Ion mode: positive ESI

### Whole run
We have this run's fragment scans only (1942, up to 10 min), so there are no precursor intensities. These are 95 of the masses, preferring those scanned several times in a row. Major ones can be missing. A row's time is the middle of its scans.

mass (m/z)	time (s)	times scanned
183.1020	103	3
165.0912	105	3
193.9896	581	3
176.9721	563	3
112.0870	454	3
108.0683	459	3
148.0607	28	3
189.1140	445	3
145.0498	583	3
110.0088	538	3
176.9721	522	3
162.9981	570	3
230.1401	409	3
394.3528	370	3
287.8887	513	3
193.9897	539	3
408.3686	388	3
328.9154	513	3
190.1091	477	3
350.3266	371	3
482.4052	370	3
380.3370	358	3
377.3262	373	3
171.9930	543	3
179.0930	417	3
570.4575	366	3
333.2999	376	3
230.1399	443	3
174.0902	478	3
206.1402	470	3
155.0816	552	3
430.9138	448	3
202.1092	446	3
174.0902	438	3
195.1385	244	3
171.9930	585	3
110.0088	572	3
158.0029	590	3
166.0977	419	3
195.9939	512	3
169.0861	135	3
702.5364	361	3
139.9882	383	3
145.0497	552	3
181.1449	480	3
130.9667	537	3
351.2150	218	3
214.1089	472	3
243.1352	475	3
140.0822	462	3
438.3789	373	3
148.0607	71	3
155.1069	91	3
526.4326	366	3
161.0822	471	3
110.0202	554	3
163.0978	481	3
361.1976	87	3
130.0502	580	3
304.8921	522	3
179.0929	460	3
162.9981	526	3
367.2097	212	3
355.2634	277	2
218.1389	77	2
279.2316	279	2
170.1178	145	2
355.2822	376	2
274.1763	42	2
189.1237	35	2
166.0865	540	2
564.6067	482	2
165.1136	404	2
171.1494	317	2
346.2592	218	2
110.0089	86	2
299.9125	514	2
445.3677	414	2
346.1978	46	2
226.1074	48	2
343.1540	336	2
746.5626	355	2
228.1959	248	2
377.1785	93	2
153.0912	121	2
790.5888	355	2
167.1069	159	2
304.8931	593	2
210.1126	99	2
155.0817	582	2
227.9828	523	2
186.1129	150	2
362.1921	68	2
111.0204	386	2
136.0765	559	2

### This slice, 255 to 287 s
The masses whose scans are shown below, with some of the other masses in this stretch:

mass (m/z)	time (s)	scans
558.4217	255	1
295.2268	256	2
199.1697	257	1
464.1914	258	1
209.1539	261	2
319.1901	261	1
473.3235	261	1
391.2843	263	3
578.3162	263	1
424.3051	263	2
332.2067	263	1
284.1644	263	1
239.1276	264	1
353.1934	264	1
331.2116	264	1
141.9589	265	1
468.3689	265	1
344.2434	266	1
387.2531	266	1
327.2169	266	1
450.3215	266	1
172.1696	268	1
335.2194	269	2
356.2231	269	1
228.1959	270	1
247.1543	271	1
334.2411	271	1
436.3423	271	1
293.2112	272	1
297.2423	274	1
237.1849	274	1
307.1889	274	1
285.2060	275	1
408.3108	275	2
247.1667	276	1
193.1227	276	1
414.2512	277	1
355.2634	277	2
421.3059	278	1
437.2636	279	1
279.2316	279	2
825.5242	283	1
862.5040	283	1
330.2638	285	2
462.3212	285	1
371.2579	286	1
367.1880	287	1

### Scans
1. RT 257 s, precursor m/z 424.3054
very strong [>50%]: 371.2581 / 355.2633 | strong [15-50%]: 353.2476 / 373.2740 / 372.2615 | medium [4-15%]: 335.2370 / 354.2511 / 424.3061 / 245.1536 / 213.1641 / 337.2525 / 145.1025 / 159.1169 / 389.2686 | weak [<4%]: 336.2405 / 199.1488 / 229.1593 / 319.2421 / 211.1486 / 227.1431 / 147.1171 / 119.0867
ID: [M+NH4]+ of C24H38O5; probably 3-Dehydrocholic acid, CC(CCC(=O)O)C1CCC2C3C(O)CC4CC(=O)CCC4(C)C3CC(O)C12C or a near isomer.
Ranked candidates for C24H38O5 [M+NH4]+:
0.37 3-Dehydrocholic acid, CC(CCC(=O)O)C1CCC2C3C(O)CC4CC(=O)CCC4(C)C3CC(O)C12C
0.63 something else
Peaks:
m/z 424.3061 C24H42NO5+ (precursor)
m/z 389.2686 C24H37O4+ (loss of H2O + NH3)
m/z 371.2581 C24H35O3+ (loss of 2 H2O + NH3)
m/z 353.2476 C24H33O2+
m/z 335.2370 C24H31O+
m/z 213.1641 C16H21+
m/z 159.1169 C12H15+

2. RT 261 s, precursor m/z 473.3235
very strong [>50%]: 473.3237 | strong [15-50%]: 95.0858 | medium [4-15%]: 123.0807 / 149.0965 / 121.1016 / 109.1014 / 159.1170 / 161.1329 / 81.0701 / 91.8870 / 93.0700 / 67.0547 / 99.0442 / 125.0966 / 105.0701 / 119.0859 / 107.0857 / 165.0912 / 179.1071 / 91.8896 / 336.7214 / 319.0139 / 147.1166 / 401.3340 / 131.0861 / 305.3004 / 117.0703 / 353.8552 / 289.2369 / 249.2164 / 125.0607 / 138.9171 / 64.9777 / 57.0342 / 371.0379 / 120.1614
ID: C27H46NaO5+; most likely C27H46O5 as [M+Na]+. No structure assigned. A better scan would help confirm this.
Peaks:
m/z 473.3237 C27H46NaO5+ (precursor)
m/z 289.2369 C16H33O4+ (loss of C11H13NaO)
m/z 179.1071 C11H15O2+
m/z 165.0912 C10H13O2+
m/z 161.1329 C12H17+
m/z 159.1170 C12H15+
m/z 149.0965 C10H13O+
m/z 147.1166 C11H15+
m/z 131.0861 C10H11+
m/z 125.0966 C8H13O+
m/z 125.0607 C7H9O2+
m/z 123.0807 C8H11O+
m/z 121.1016 C9H13+
m/z 119.0859 C9H11+
m/z 117.0703 C9H9+
m/z 109.1014 C8H13+
m/z 107.0857 C8H11+
m/z 105.0701 C8H9+
m/z 99.0442 C5H7O2+
m/z 95.0858 C7H11+
m/z 93.0700 C7H9+
m/z 81.0701 C6H9+
m/z 67.0547 C5H7+
m/z 57.0342 C3H5O+

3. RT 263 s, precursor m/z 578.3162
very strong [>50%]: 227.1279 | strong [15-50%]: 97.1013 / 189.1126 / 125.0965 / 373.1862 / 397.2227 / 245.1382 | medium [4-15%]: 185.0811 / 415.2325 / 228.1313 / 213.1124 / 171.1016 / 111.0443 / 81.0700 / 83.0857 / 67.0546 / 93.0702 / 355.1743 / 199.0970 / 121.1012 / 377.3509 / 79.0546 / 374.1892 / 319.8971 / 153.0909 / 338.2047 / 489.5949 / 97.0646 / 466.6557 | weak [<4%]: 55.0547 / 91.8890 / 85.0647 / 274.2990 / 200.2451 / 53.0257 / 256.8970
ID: Best ion formula, uncertain: C27H48NO12+.
Peaks:
m/z 415.2325 C21H35O8+ (loss of C6H13NO4)
m/z 397.2227 C21H33O7+ (loss of C6H15NO5)
m/z 373.1862 C18H29O8+
m/z 355.1743 C18H27O7+
m/z 245.1382 C12H21O5+
m/z 227.1279 C12H19O4+
m/z 213.1124 C11H17O4+
m/z 199.0970 C10H15O4+
m/z 189.1126 C9H17O4+
m/z 185.0811 C9H13O4+
m/z 171.1016 C9H15O3+
m/z 153.0909 C9H13O2+
m/z 125.0965 C8H13O+
m/z 121.1012 C9H13+
m/z 111.0443 C6H7O2+
m/z 97.1013 C7H13+
m/z 97.0646 C6H9O+
m/z 93.0702 C7H9+
m/z 83.0857 C6H11+
m/z 81.0700 C6H9+
m/z 79.0546 C6H7+
m/z 67.0546 C5H7+

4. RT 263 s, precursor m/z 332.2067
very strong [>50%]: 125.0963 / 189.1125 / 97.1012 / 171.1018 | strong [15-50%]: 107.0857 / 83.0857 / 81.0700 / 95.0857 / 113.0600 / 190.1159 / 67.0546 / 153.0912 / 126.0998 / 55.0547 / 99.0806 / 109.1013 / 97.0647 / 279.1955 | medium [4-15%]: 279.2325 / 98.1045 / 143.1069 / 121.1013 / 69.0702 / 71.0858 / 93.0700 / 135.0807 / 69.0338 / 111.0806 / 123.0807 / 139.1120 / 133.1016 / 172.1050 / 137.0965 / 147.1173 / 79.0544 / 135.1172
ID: Formula candidates: C16H30NO6+ 0.51. If C16H30NO6+: fragment formulas: 189.1125 C9H17O4+, 171.1018 C9H15O3+, 153.0912 C9H13O2+, 147.1173 C11H15+, 143.1069 C8H15O2+, 139.1120 C9H15O+, 137.0965 C9H13O+, 135.1172 C10H15+, 135.0807 C9H11O+, 133.1016 C10H13+, 125.0963 C8H13O+, 123.0807 C8H11O+, 121.1013 C9H13+, 113.0600 C6H9O2+, 111.0806 C7H11O+, 109.1013 C8H13+, 107.0857 C8H11+, 99.0806 C6H11O+, 97.1012 C7H13+, 97.0647 C6H9O+, 95.0857 C7H11+, 93.0700 C7H9+, 83.0857 C6H11+, 81.0700 C6H9+, 79.0544 C6H7+, 71.0858 C5H11+, 69.0702 C5H9+, 69.0338 C4H5O+, 67.0546 C5H7+, 55.0547 C4H7+. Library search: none.

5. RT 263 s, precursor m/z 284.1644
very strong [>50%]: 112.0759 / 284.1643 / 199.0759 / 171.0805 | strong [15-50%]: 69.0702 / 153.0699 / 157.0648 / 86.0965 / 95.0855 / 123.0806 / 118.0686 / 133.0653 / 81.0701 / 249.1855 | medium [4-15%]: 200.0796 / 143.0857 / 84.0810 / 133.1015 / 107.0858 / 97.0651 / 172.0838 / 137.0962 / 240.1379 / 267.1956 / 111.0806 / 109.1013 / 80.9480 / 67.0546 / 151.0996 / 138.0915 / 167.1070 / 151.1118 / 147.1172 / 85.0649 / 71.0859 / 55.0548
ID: C18H22NO2+; most likely C18H21NO2 as [M+H]+. No structure assigned.
Ranked candidates for C18H21NO2 [M+H]+:
0.14 O=C(C=CC=CC=Cc1ccc(O)cc1)N1CCCCC1 (in silico)
0.86 something else
Peaks:
m/z 284.1643 C18H22NO2+ (precursor)
m/z 240.1379 C16H18NO+ (loss of C2H4O)
m/z 199.0759 C13H11O2+ (loss of C5H11N)
m/z 171.0805 C12H11O+ (loss of C6H11NO)
m/z 167.1070 C10H15O2+ (loss of C8H7N)
m/z 157.0648 C11H9O+ (loss of C7H13NO)
m/z 153.0699 C12H9+ (loss of C6H13NO2)
m/z 151.1118 C10H15O+ (loss of C8H7NO)
m/z 151.0996 C9H13NO+•
m/z 147.1172 C11H15+ (loss of C7H7NO2)
m/z 143.0857 C11H11+ (loss of C7H11NO2)
m/z 138.0915 C8H12NO+ (loss of C10H10O)
m/z 137.0962 C9H13O+ (loss of C9H9NO)
m/z 133.1015 C10H13+ (loss of C8H9NO2)
m/z 133.0653 C9H9O+ (loss of C9H13NO)
m/z 123.0806 C8H11O+ (loss of C10H11NO)
m/z 112.0759 C6H10NO+ (loss of C12H12O)
m/z 111.0806 C7H11O+ (loss of C11H11NO)
m/z 109.1013 C8H13+ (loss of C10H9NO2)
m/z 107.0858 C8H11+ (loss of C10H11NO2)
m/z 97.0651 C6H9O+ (loss of C12H13NO)
m/z 95.0855 C7H11+ (loss of C11H11NO2)
m/z 86.0965 C5H12N+ (loss of C13H10O2)
m/z 85.0649 C5H9O+ (loss of C13H13NO)
m/z 84.0810 C5H10N+
m/z 81.0701 C6H9+
m/z 71.0859 C5H11+
m/z 69.0702 C5H9+
m/z 67.0546 C5H7+
m/z 55.0548 C4H7+

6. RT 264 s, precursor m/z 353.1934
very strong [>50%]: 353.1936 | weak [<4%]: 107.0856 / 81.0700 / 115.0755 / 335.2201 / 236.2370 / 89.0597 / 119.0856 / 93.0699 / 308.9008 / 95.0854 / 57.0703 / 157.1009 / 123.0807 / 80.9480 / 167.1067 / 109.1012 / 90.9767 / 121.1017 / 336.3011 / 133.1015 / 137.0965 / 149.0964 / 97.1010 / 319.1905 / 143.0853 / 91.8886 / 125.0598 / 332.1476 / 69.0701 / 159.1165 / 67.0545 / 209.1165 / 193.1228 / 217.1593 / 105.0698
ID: C17H30NaO6+; most likely C17H30O6 as [M+Na]+. No structure assigned. This ion alone may not settle the call.
Peaks:
m/z 353.1936 C17H30NaO6+ (precursor)
m/z 217.1593 C15H21O+
m/z 209.1165 C12H17O3+
m/z 193.1228 C12H17O2+
m/z 167.1067 C10H15O2+ (loss of C7H15NaO4)
m/z 159.1165 C12H15+
m/z 157.1009 C12H13+
m/z 149.0964 C10H13O+
m/z 143.0853 C11H11+
m/z 137.0965 C9H13O+
m/z 133.1015 C10H13+
m/z 125.0598 C7H9O2+
m/z 123.0807 C8H11O+
m/z 121.1017 C9H13+
m/z 119.0856 C9H11+
m/z 115.0755 C6H11O2+
m/z 109.1012 C8H13+
m/z 107.0856 C8H11+
m/z 105.0698 C8H9+
m/z 97.1010 C7H13+
m/z 95.0854 C7H11+
m/z 93.0699 C7H9+
m/z 89.0597 C4H9O2+
m/z 81.0700 C6H9+
m/z 69.0701 C5H9+
m/z 67.0545 C5H7+
m/z 57.0703 C4H9+

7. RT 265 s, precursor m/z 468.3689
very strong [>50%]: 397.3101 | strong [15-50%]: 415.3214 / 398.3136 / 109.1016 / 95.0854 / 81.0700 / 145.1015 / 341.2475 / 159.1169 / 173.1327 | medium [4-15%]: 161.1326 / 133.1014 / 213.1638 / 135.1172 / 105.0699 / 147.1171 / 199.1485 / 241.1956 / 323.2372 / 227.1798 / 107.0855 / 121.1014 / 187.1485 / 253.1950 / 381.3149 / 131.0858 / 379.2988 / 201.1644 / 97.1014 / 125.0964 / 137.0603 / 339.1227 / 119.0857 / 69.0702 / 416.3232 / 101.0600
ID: Elutes with scan 2, and the two masses fit one molecule, C27H46O5, as [M+Na]+ there and [M+NH4]+ here. Tentative: trihydroxycholestanoic acid (C27H46O5, [M+NH4]+), CC(CCCC(C)C1CCC2C3C(O)CC4CC(O)CCC4(C)C3CC(O)C12C)C(=O)O, or a close isomer. (Lipids and lipid-like molecules > Steroids and steroid derivatives).
Peaks:
m/z 415.3214 C27H43O3+ (loss of 2 H2O + NH3)
m/z 397.3101 C27H41O2+
m/z 379.2988 C27H39O+
m/z 253.1950 C19H25+
m/z 241.1956 C18H25+
m/z 227.1798 C17H23+
m/z 213.1638 C16H21+
m/z 201.1644 C15H21+
m/z 199.1485 C15H19+
m/z 187.1485 C14H19+
m/z 173.1327 C13H17+
m/z 161.1326 C12H17+
m/z 159.1169 C12H15+
m/z 147.1171 C11H15+
m/z 145.1015 C11H13+
m/z 135.1172 C10H15+
m/z 133.1014 C10H13+
m/z 131.0858 C10H11+
m/z 121.1014 C9H13+
m/z 119.0857 C9H11+
m/z 109.1016 C8H13+
m/z 107.0855 C8H11+
m/z 105.0699 C8H9+
m/z 97.1014 C7H13+
m/z 95.0854 C7H11+
m/z 81.0700 C6H9+

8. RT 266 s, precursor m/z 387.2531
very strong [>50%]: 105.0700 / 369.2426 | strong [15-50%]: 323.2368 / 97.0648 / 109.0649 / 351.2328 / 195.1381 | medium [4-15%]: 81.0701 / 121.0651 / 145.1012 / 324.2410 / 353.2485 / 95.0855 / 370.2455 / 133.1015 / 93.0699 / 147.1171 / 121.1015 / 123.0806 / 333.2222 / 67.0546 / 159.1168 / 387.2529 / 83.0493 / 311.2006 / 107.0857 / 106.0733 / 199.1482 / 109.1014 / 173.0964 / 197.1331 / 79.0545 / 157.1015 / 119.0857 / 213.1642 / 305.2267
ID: Composition C24H35O4+; not identified further. Class: Steroids and steroid derivatives.
Peaks:
m/z 387.2529 C24H35O4+ (precursor)
m/z 369.2426 C24H33O3+ (loss of H2O)
m/z 351.2328 C24H31O2+ (loss of 2 H2O)
m/z 333.2222 C24H29O+ (loss of 3 H2O)
m/z 323.2368 C23H31O+ (loss of CH2O2 + H2O)
m/z 311.2006 C21H27O2+ (loss of C3H8O2)
m/z 305.2267 C23H29+
m/z 213.1642 C16H21+ (loss of C8H14O4)
m/z 199.1482 C15H19+ (loss of C9H16O4)
m/z 197.1331 C15H17+ (loss of C9H18O4)
m/z 195.1381 C12H19O2+ (loss of C12H16O2)
m/z 173.0964 C12H13O+
m/z 159.1168 C12H15+
m/z 157.1015 C12H13+
m/z 147.1171 C11H15+
m/z 145.1012 C11H13+
m/z 133.1015 C10H13+
m/z 123.0806 C8H11O+
m/z 121.1015 C9H13+
m/z 121.0651 C8H9O+
m/z 119.0857 C9H11+
m/z 109.1014 C8H13+
m/z 109.0649 C7H9O+
m/z 107.0857 C8H11+
m/z 105.0700 C8H9+
m/z 97.0648 C6H9O+
m/z 95.0855 C7H11+
m/z 93.0699 C7H9+
m/z 83.0493 C5H7O+
m/z 81.0701 C6H9+
m/z 79.0545 C6H7+
m/z 67.0546 C5H7+

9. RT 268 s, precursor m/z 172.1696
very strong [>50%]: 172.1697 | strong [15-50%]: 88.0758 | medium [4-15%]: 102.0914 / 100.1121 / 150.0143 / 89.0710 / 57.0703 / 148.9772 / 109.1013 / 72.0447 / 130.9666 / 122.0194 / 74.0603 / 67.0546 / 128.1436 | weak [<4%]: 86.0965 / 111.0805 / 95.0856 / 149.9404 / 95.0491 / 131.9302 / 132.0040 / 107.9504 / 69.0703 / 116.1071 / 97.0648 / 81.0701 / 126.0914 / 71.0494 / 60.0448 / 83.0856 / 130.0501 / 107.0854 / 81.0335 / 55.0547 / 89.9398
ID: C10H22NO+; most likely C10H21NO as [M+H]+. No structure assigned.
Ranked candidates for C10H21NO [M+H]+:
0.08 N,N-Dimethyloctanamide, CCCCCCCC(=O)N(C)C
0.05 N-pentylpentanamide, CCCCCNC(=O)CCCC
0.05 Decanamide, CCCCCCCCCC(N)=O
0.82 something else
Peaks:
m/z 172.1697 C10H22NO+ (precursor)
m/z 128.1436 C8H18N+ (loss of C2H4O)
m/z 116.1071 C6H14NO+ (loss of C4H8)
m/z 109.1013 C8H13+
m/z 102.0914 C5H12NO+ (loss of C5H10)
m/z 100.1121 C6H14N+ (loss of C4H8O)
m/z 95.0856 C7H11+
m/z 88.0758 C4H10NO+ (loss of C6H12)
m/z 86.0965 C5H12N+ (loss of C5H10O)
m/z 83.0856 C6H11+ (loss of C4H11NO)
m/z 81.0701 C6H9+
m/z 74.0603 C3H8NO+ (loss of C7H14)
m/z 72.0447 C3H6NO+ (loss of C7H16)
m/z 71.0494 C4H7O+ (loss of C6H15N)
m/z 69.0703 C5H9+ (loss of C5H13NO)
m/z 67.0546 C5H7+
m/z 60.0448 C2H6NO+ (loss of C8H16)
m/z 57.0703 C4H9+ (loss of C6H13NO)
m/z 55.0547 C4H7+ (loss of C6H15NO)

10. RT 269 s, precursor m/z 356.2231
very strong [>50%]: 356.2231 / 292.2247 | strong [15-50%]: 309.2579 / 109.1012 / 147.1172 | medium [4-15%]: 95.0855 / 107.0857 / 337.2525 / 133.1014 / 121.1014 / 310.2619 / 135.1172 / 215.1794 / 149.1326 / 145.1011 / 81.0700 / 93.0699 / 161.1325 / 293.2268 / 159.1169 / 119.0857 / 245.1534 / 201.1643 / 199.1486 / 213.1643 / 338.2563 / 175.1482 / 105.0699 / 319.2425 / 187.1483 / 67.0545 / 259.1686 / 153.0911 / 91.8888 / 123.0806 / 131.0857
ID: C17H35NNaO3S+; most likely C17H35NO3S as [M+Na]+. No structure assigned. This ion alone may not settle the call.
Peaks:
m/z 356.2231 C17H35NNaO3S+ (precursor)
m/z 292.2247 C16H31NNaO2+ (loss of CH4OS)
m/z 215.1794 C16H23+
m/z 201.1643 C15H21+
m/z 187.1483 C14H19+
m/z 175.1482 C13H19+
m/z 161.1325 C12H17+
m/z 159.1169 C12H15+
m/z 153.0911 C9H13O2+
m/z 149.1326 C11H17+
m/z 147.1172 C11H15+
m/z 145.1011 C11H13+
m/z 135.1172 C10H15+
m/z 133.1014 C10H13+
m/z 131.0857 C10H11+
m/z 123.0806 C8H11O+
m/z 121.1014 C9H13+
m/z 119.0857 C9H11+
m/z 109.1012 C8H13+
m/z 107.0857 C8H11+
m/z 105.0699 C8H9+
m/z 95.0855 C7H11+
m/z 93.0699 C7H9+
m/z 81.0700 C6H9+
m/z 67.0545 C5H7+

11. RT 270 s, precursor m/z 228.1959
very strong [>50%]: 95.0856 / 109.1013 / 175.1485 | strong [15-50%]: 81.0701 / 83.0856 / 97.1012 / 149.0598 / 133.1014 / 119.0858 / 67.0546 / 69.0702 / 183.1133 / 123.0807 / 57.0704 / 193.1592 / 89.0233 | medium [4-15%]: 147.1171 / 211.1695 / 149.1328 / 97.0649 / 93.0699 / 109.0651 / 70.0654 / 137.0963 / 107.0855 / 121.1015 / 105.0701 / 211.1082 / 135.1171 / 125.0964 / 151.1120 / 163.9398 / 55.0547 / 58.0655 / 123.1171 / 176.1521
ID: Composition C13H26NO2+; not identified further. Class: Fatty Acyls.
Peaks:
m/z 211.1695 C13H23O2+ (loss of NH3)
m/z 193.1592 C13H21O+ (loss of H2O + NH3)
m/z 175.1485 C13H19+ (loss of 2 H2O + NH3)
m/z 151.1120 C10H15O+
m/z 149.1328 C11H17+
m/z 147.1171 C11H15+
m/z 135.1171 C10H15+
m/z 133.1014 C10H13+
m/z 125.0964 C8H13O+ (loss of C5H13NO)
m/z 123.1171 C9H15+ (loss of C4H11NO2)
m/z 123.0807 C8H11O+
m/z 121.1015 C9H13+
m/z 119.0858 C9H11+
m/z 109.1013 C8H13+ (loss of C5H13NO2)
m/z 109.0651 C7H9O+
m/z 107.0855 C8H11+
m/z 105.0701 C8H9+
m/z 97.1012 C7H13+ (loss of C6H13NO2)
m/z 97.0649 C6H9O+ (loss of C7H17NO)
m/z 95.0856 C7H11+ (loss of C6H15NO2)
m/z 93.0699 C7H9+
m/z 83.0856 C6H11+ (loss of C7H15NO2)
m/z 81.0701 C6H9+ (loss of C7H17NO2)
m/z 70.0654 C4H8N+ (loss of C9H18O2)
m/z 69.0702 C5H9+ (loss of C8H17NO2)
m/z 67.0546 C5H7+ (loss of C8H19NO2)
m/z 58.0655 C3H8N+ (loss of C10H18O2)
m/z 57.0704 C4H9+ (loss of C9H17NO2)
m/z 55.0547 C4H7+ (loss of C9H19NO2)

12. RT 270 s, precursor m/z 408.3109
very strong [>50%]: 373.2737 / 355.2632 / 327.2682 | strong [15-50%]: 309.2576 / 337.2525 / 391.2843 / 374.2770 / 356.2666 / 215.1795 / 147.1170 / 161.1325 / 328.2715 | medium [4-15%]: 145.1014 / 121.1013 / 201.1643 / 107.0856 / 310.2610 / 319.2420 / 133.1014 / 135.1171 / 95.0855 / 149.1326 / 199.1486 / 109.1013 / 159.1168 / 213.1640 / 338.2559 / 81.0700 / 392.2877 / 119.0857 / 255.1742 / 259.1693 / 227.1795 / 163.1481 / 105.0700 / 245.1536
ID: Tentative: 12-Ketolithocholic acid (C24H38O4, [M+NH4]+), CC(CCC(=O)O)C1CCC2C3CCC4CC(O)CCC4(C)C3CC(=O)C12C, or a close isomer.
Peaks:
m/z 391.2843 C24H39O4+ (loss of NH3)
m/z 373.2737 C24H37O3+ (loss of H2O + NH3)
m/z 355.2632 C24H35O2+ (loss of 2 H2O + NH3)
m/z 337.2525 C24H33O+
m/z 309.2576 C23H33+
m/z 215.1795 C16H23+ (loss of C8H19NO4)
m/z 213.1640 C16H21+
m/z 201.1643 C15H21+
m/z 199.1486 C15H19+
m/z 163.1481 C12H19+
m/z 161.1325 C12H17+
m/z 159.1168 C12H15+
m/z 149.1326 C11H17+
m/z 147.1170 C11H15+
m/z 145.1014 C11H13+
m/z 135.1171 C10H15+
m/z 133.1014 C10H13+
m/z 121.1013 C9H13+
m/z 119.0857 C9H11+
m/z 109.1013 C8H13+
m/z 107.0856 C8H11+
m/z 105.0700 C8H9+
m/z 95.0855 C7H11+
m/z 81.0700 C6H9+

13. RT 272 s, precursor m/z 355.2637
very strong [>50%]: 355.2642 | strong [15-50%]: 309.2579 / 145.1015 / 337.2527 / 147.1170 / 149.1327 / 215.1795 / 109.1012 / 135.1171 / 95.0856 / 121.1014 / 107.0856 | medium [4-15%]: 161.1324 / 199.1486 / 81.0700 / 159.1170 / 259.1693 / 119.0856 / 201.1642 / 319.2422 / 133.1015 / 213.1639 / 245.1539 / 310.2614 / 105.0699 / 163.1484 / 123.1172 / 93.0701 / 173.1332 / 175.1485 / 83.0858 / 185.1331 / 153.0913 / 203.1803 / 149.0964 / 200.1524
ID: Appears at about the same time as scan 12, and together they fit one molecule, C24H38O4, as [M+NH4]+ there and [M+H-2H2O]+ here. The ion is then C24H35O2+.
Peaks:
m/z 355.2642 C24H35O2+ (precursor)
m/z 337.2527 C24H33O+ (loss of H2O)
m/z 319.2422 C24H31+ (loss of 2 H2O)
m/z 309.2579 C23H33+ (loss of CH2O2)
m/z 259.1693 C17H23O2+ (loss of C7H12)
m/z 245.1539 C16H21O2+ (loss of C8H14)
m/z 215.1795 C16H23+ (loss of C8H12O2)
m/z 213.1639 C16H21+ (loss of C8H14O2)
m/z 203.1803 C15H23+ (loss of C9H12O2)
m/z 201.1642 C15H21+ (loss of C9H14O2)
m/z 199.1486 C15H19+ (loss of C9H16O2)
m/z 185.1331 C14H17+ (loss of C10H18O2)
m/z 175.1485 C13H19+ (loss of C11H16O2)
m/z 173.1332 C13H17+ (loss of C11H18O2)
m/z 163.1484 C12H19+ (loss of C12H16O2)
m/z 161.1324 C12H17+ (loss of C12H18O2)
m/z 159.1170 C12H15+ (loss of C12H20O2)
m/z 153.0913 C9H13O2+
m/z 149.1327 C11H17+
m/z 149.0964 C10H13O+
m/z 147.1170 C11H15+
m/z 145.1015 C11H13+
m/z 135.1171 C10H15+
m/z 133.1015 C10H13+
m/z 123.1172 C9H15+
m/z 121.1014 C9H13+
m/z 119.0856 C9H11+
m/z 109.1012 C8H13+
m/z 107.0856 C8H11+
m/z 105.0699 C8H9+
m/z 95.0856 C7H11+
m/z 93.0701 C7H9+
m/z 83.0858 C6H11+
m/z 81.0700 C6H9+

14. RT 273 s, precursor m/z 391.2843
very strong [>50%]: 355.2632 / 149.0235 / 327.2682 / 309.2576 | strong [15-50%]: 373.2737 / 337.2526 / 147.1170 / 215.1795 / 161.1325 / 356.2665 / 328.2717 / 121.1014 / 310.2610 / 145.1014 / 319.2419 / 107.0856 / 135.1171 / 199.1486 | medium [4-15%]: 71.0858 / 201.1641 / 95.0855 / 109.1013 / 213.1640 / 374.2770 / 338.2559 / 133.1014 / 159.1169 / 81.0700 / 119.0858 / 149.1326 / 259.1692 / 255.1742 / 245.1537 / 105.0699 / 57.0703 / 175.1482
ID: Level 2: 12-Ketolithocholic acid | C24H38O4 | [M+H]+ | CC(CCC(=O)O)C1CCC2C3CCC4CC(O)CCC4(C)C3CC(=O)C12C Isomers are not excluded.
Peaks:
m/z 373.2737 C24H37O3+ (loss of H2O)
m/z 355.2632 C24H35O2+ (loss of 2 H2O)
m/z 337.2526 C24H33O+ (loss of 3 H2O)
m/z 327.2682 C23H35O+ (loss of CH2O2 + H2O)
m/z 319.2419 C24H31+
m/z 309.2576 C23H33+
m/z 259.1692 C17H23O2+ (loss of C7H16O2)
m/z 245.1537 C16H21O2+ (loss of C8H18O2)
m/z 215.1795 C16H23+ (loss of C8H16O4)
m/z 213.1640 C16H21+ (loss of C8H18O4)
m/z 201.1641 C15H21+ (loss of C9H18O4)
m/z 199.1486 C15H19+ (loss of C9H20O4)
m/z 175.1482 C13H19+
m/z 161.1325 C12H17+
m/z 159.1169 C12H15+
m/z 149.1326 C11H17+
m/z 147.1170 C11H15+
m/z 145.1014 C11H13+
m/z 135.1171 C10H15+
m/z 133.1014 C10H13+
m/z 121.1014 C9H13+
m/z 119.0858 C9H11+
m/z 109.1013 C8H13+
m/z 107.0856 C8H11+
m/z 105.0699 C8H9+
m/z 95.0855 C7H11+

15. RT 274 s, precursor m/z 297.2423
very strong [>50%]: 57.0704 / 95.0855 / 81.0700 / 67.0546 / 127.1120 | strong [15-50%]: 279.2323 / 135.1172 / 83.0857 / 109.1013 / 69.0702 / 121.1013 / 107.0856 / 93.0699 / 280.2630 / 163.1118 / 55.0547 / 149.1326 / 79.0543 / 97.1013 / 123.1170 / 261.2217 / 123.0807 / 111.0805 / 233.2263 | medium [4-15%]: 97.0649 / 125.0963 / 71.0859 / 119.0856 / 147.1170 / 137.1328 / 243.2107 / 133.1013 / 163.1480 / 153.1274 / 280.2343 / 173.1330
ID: Composition C18H33O3+; not identified further.
Peaks:
m/z 279.2323 C18H31O2+ (loss of H2O)
m/z 261.2217 C18H29O+ (loss of 2 H2O)
m/z 243.2107 C18H27+ (loss of 3 H2O)
m/z 233.2263 C17H29+ (loss of CH2O2 + H2O)
m/z 163.1480 C12H19+ (loss of C6H14O3)
m/z 163.1118 C11H15O+
m/z 153.1274 C10H17O+ (loss of C8H16O2)
m/z 149.1326 C11H17+ (loss of C7H16O3)
m/z 147.1170 C11H15+
m/z 137.1328 C10H17+ (loss of C8H16O3)
m/z 135.1172 C10H15+ (loss of C8H18O3)
m/z 133.1013 C10H13+
m/z 127.1120 C8H15O+ (loss of C10H18O2)
m/z 125.0963 C8H13O+ (loss of C10H20O2)
m/z 123.1170 C9H15+ (loss of C9H18O3)
m/z 123.0807 C8H11O+ (loss of C10H22O2)
m/z 121.1013 C9H13+ (loss of C9H20O3)
m/z 119.0856 C9H11+
m/z 111.0805 C7H11O+ (loss of C11H22O2)
m/z 109.1013 C8H13+ (loss of C10H20O3)
m/z 107.0856 C8H11+ (loss of C10H22O3)
m/z 97.1013 C7H13+
m/z 97.0649 C6H9O+
m/z 95.0855 C7H11+
m/z 93.0699 C7H9+
m/z 83.0857 C6H11+
m/z 81.0700 C6H9+
m/z 79.0543 C6H7+
m/z 71.0859 C5H11+
m/z 69.0702 C5H9+
m/z 67.0546 C5H7+
m/z 57.0704 C4H9+
m/z 55.0547 C4H7+

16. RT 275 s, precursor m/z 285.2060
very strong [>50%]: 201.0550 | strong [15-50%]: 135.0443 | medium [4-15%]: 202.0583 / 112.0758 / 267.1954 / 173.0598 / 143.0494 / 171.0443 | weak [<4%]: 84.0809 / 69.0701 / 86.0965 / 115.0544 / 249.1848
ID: Composition C16H29O4+; not identified further. A better scan would help confirm this. Much of the strong signal is not assigned to this ion.

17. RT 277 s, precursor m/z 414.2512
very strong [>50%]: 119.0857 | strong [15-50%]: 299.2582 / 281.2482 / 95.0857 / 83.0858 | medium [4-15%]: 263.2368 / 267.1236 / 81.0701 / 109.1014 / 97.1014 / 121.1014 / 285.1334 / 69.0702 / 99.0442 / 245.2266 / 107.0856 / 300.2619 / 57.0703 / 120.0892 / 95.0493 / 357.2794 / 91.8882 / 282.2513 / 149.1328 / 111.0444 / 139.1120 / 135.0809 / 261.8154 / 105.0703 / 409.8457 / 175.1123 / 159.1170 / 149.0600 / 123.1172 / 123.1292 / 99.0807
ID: Small ions: 159.1170 C12H15+, 149.1328 C11H17+, 139.1120 C9H15O+, 135.0809 C9H11O+, 123.1172 C9H15+, 121.1014 C9H13+, 119.0857 C9H11+, 111.0444 C6H7O2+, 109.1014 C8H13+, 107.0856 C8H11+, 105.0703 C8H9+, 99.0807 C6H11O+, 99.0442 C5H7O2+, 97.1014 C7H13+, 95.0857 C7H11+, 95.0493 C6H7O+, 83.0858 C6H11+, 81.0701 C6H9+, 69.0702 C5H9+, 57.0703 C4H9+. No confident formula. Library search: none.

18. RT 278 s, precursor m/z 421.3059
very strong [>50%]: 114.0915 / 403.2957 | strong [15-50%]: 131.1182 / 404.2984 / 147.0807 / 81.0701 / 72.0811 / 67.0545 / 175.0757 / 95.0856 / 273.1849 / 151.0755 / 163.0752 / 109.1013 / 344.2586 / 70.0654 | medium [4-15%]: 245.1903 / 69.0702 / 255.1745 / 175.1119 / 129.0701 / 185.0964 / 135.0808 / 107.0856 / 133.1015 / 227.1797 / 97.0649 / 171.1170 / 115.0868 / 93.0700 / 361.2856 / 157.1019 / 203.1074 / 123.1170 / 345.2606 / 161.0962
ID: C24H41N2O4+; most likely C24H40N2O4 as [M+H]+. No structure assigned.
Peaks:
m/z 403.2957 C24H39N2O3+ (loss of H2O)
m/z 361.2856 C22H37N2O2+ (loss of C2H4O2)
m/z 344.2586 C22H34NO2+ (loss of C2H7NO2)
m/z 273.1849 C18H25O2+ (loss of C6H16N2O2)
m/z 245.1903 C17H25O+ (loss of C7H16N2O3)
m/z 227.1797 C17H23+ (loss of C7H18N2O4)
m/z 203.1074 C13H15O2+
m/z 185.0964 C13H13O+
m/z 175.1119 C12H15O+
m/z 175.0757 C11H11O2+
m/z 171.1170 C13H15+
m/z 163.0752 C10H11O2+
m/z 161.0962 C11H13O+
m/z 157.1019 C12H13+
m/z 151.0755 C9H11O2+
m/z 147.0807 C10H11O+
m/z 135.0808 C9H11O+
m/z 133.1015 C10H13+
m/z 131.1182 C6H15N2O+
m/z 129.0701 C10H9+
m/z 123.1170 C9H15+
m/z 115.0868 C5H11N2O+
m/z 114.0915 C6H12NO+
m/z 109.1013 C8H13+
m/z 107.0856 C8H11+
m/z 97.0649 C6H9O+
m/z 95.0856 C7H11+
m/z 93.0700 C7H9+
m/z 81.0701 C6H9+
m/z 72.0811 C4H10N+
m/z 70.0654 C4H8N+
m/z 69.0702 C5H9+
m/z 67.0545 C5H7+

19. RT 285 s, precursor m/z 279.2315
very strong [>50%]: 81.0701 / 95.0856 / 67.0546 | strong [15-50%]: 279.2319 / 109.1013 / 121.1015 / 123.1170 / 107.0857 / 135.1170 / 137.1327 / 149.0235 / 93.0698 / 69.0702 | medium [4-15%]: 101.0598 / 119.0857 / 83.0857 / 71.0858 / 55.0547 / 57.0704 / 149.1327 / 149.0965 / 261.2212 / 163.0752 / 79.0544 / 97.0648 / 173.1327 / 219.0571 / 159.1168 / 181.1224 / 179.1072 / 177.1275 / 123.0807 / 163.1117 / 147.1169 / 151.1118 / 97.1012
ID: Composition C18H31O2+; not identified further. Class: Fatty Acyls.
Peaks:
m/z 279.2319 C18H31O2+ (precursor)
m/z 261.2212 C18H29O+ (loss of H2O)
m/z 181.1224 C11H17O2+ (loss of C7H14)
m/z 179.1072 C11H15O2+ (loss of C7H16)
m/z 177.1275 C12H17O+ (loss of C6H14O)
m/z 163.1117 C11H15O+ (loss of C7H16O)
m/z 151.1118 C10H15O+ (loss of C8H16O)
m/z 149.1327 C11H17+ (loss of C7H14O2)
m/z 149.0965 C10H13O+ (loss of C8H18O)
m/z 147.1169 C11H15+ (loss of C7H16O2)
m/z 137.1327 C10H17+ (loss of C8H14O2)
m/z 135.1170 C10H15+ (loss of C8H16O2)
m/z 123.1170 C9H15+ (loss of C9H16O2)
m/z 123.0807 C8H11O+ (loss of C10H20O)
m/z 121.1015 C9H13+ (loss of C9H18O2)
m/z 119.0857 C9H11+ (loss of C9H20O2)
m/z 109.1013 C8H13+ (loss of C10H18O2)
m/z 107.0857 C8H11+ (loss of C10H20O2)
m/z 101.0598 C5H9O2+ (loss of C13H22)
m/z 97.1012 C7H13+ (loss of C11H18O2)
m/z 97.0648 C6H9O+ (loss of C12H22O)
m/z 95.0856 C7H11+ (loss of C11H20O2)
m/z 93.0698 C7H9+ (loss of C11H22O2)
m/z 83.0857 C6H11+ (loss of C12H20O2)
m/z 81.0701 C6H9+ (loss of C12H22O2)
m/z 79.0544 C6H7+
m/z 71.0858 C5H11+
m/z 69.0702 C5H9+
m/z 67.0546 C5H7+
m/z 57.0704 C4H9+
m/z 55.0547 C4H7+

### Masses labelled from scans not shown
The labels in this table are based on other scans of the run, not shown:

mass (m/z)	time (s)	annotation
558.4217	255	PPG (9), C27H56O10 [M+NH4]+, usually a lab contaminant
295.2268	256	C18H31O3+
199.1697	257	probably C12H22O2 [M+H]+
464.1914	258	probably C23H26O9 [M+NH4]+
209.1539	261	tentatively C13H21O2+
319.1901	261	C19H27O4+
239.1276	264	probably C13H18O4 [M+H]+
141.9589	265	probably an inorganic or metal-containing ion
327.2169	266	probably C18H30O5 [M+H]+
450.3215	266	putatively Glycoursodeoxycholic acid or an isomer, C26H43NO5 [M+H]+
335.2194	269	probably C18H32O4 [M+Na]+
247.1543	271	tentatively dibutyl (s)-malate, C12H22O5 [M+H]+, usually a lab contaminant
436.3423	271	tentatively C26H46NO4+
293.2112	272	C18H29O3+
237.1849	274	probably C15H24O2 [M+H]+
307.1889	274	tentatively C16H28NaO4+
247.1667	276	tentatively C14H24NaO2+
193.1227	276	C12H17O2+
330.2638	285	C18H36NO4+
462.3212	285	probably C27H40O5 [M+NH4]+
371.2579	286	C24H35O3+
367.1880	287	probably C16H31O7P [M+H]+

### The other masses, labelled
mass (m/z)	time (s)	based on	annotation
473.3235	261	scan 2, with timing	probably [M+Na]+ of the molecule that gives 468.3689 (tentatively trihydroxycholestanoic acid or an isomer)
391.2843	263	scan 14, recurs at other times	putatively 12-Ketolithocholic acid, C24H38O4 [M+H]+ (perhaps background, or a peak's tail)
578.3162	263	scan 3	tentatively C27H48NO12+
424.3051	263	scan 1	likely 3-Dehydrocholic acid or an isomer, C24H38O5 [M+NH4]+
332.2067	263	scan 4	unknown
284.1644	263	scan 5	probably C18H21NO2 [M+H]+
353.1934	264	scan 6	probably C17H30O6 [M+Na]+
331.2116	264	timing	probably [M+H]+ of the molecule that gives 353.1934 (C17H30O6)
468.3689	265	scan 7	tentatively trihydroxycholestanoic acid or an isomer, C27H46O5 [M+NH4]+
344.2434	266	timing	probably [M+NH4]+ of the molecule that gives 327.2169 (C18H30O5)
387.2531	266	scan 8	C24H35O4+
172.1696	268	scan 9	probably C10H21NO [M+H]+
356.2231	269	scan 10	probably C17H35NO3S [M+Na]+
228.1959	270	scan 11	C13H26NO2+
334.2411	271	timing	probably [M+H]+ of the molecule that gives 356.2231 (C17H35NO3S)
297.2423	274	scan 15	C18H33O3+
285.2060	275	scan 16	probably C16H29O4+ (the spectrum may be mixed)
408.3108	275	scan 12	tentatively 12-Ketolithocholic acid or an isomer, C24H38O4 [M+NH4]+
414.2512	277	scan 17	unknown
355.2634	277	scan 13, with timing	probably [M+H-2H2O]+ of the molecule that gives 408.3108 (tentatively 12-Ketolithocholic acid or an isomer)
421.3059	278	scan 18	probably C24H40N2O4 [M+H]+
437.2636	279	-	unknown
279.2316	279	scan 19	C18H31O2+
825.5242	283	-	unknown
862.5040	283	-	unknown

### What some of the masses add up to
- At 264 s, 2 masses probably come from one molecule, C17H30O6: 353.1934 [M+Na]+ and 331.2116 [M+H]+.
- At 265 s, 2 masses probably come from one molecule, tentatively trihydroxycholestanoic acid or an isomer (C27H46O5): 468.3689 [M+NH4]+ and 473.3235 [M+Na]+.
- At 266 s, 2 masses probably come from one molecule, C18H30O5: 327.2169 [M+H]+ and 344.2434 [M+NH4]+.
- At 269 s, 2 masses probably come from one molecule, C17H35NO3S: 356.2231 [M+Na]+ and 334.2411 [M+H]+.
- At 275 s, 2 masses probably come from one molecule, tentatively 12-Ketolithocholic acid or an isomer (C24H38O4): 408.3108 [M+NH4]+ and 355.2634 [M+H-2H2O]+.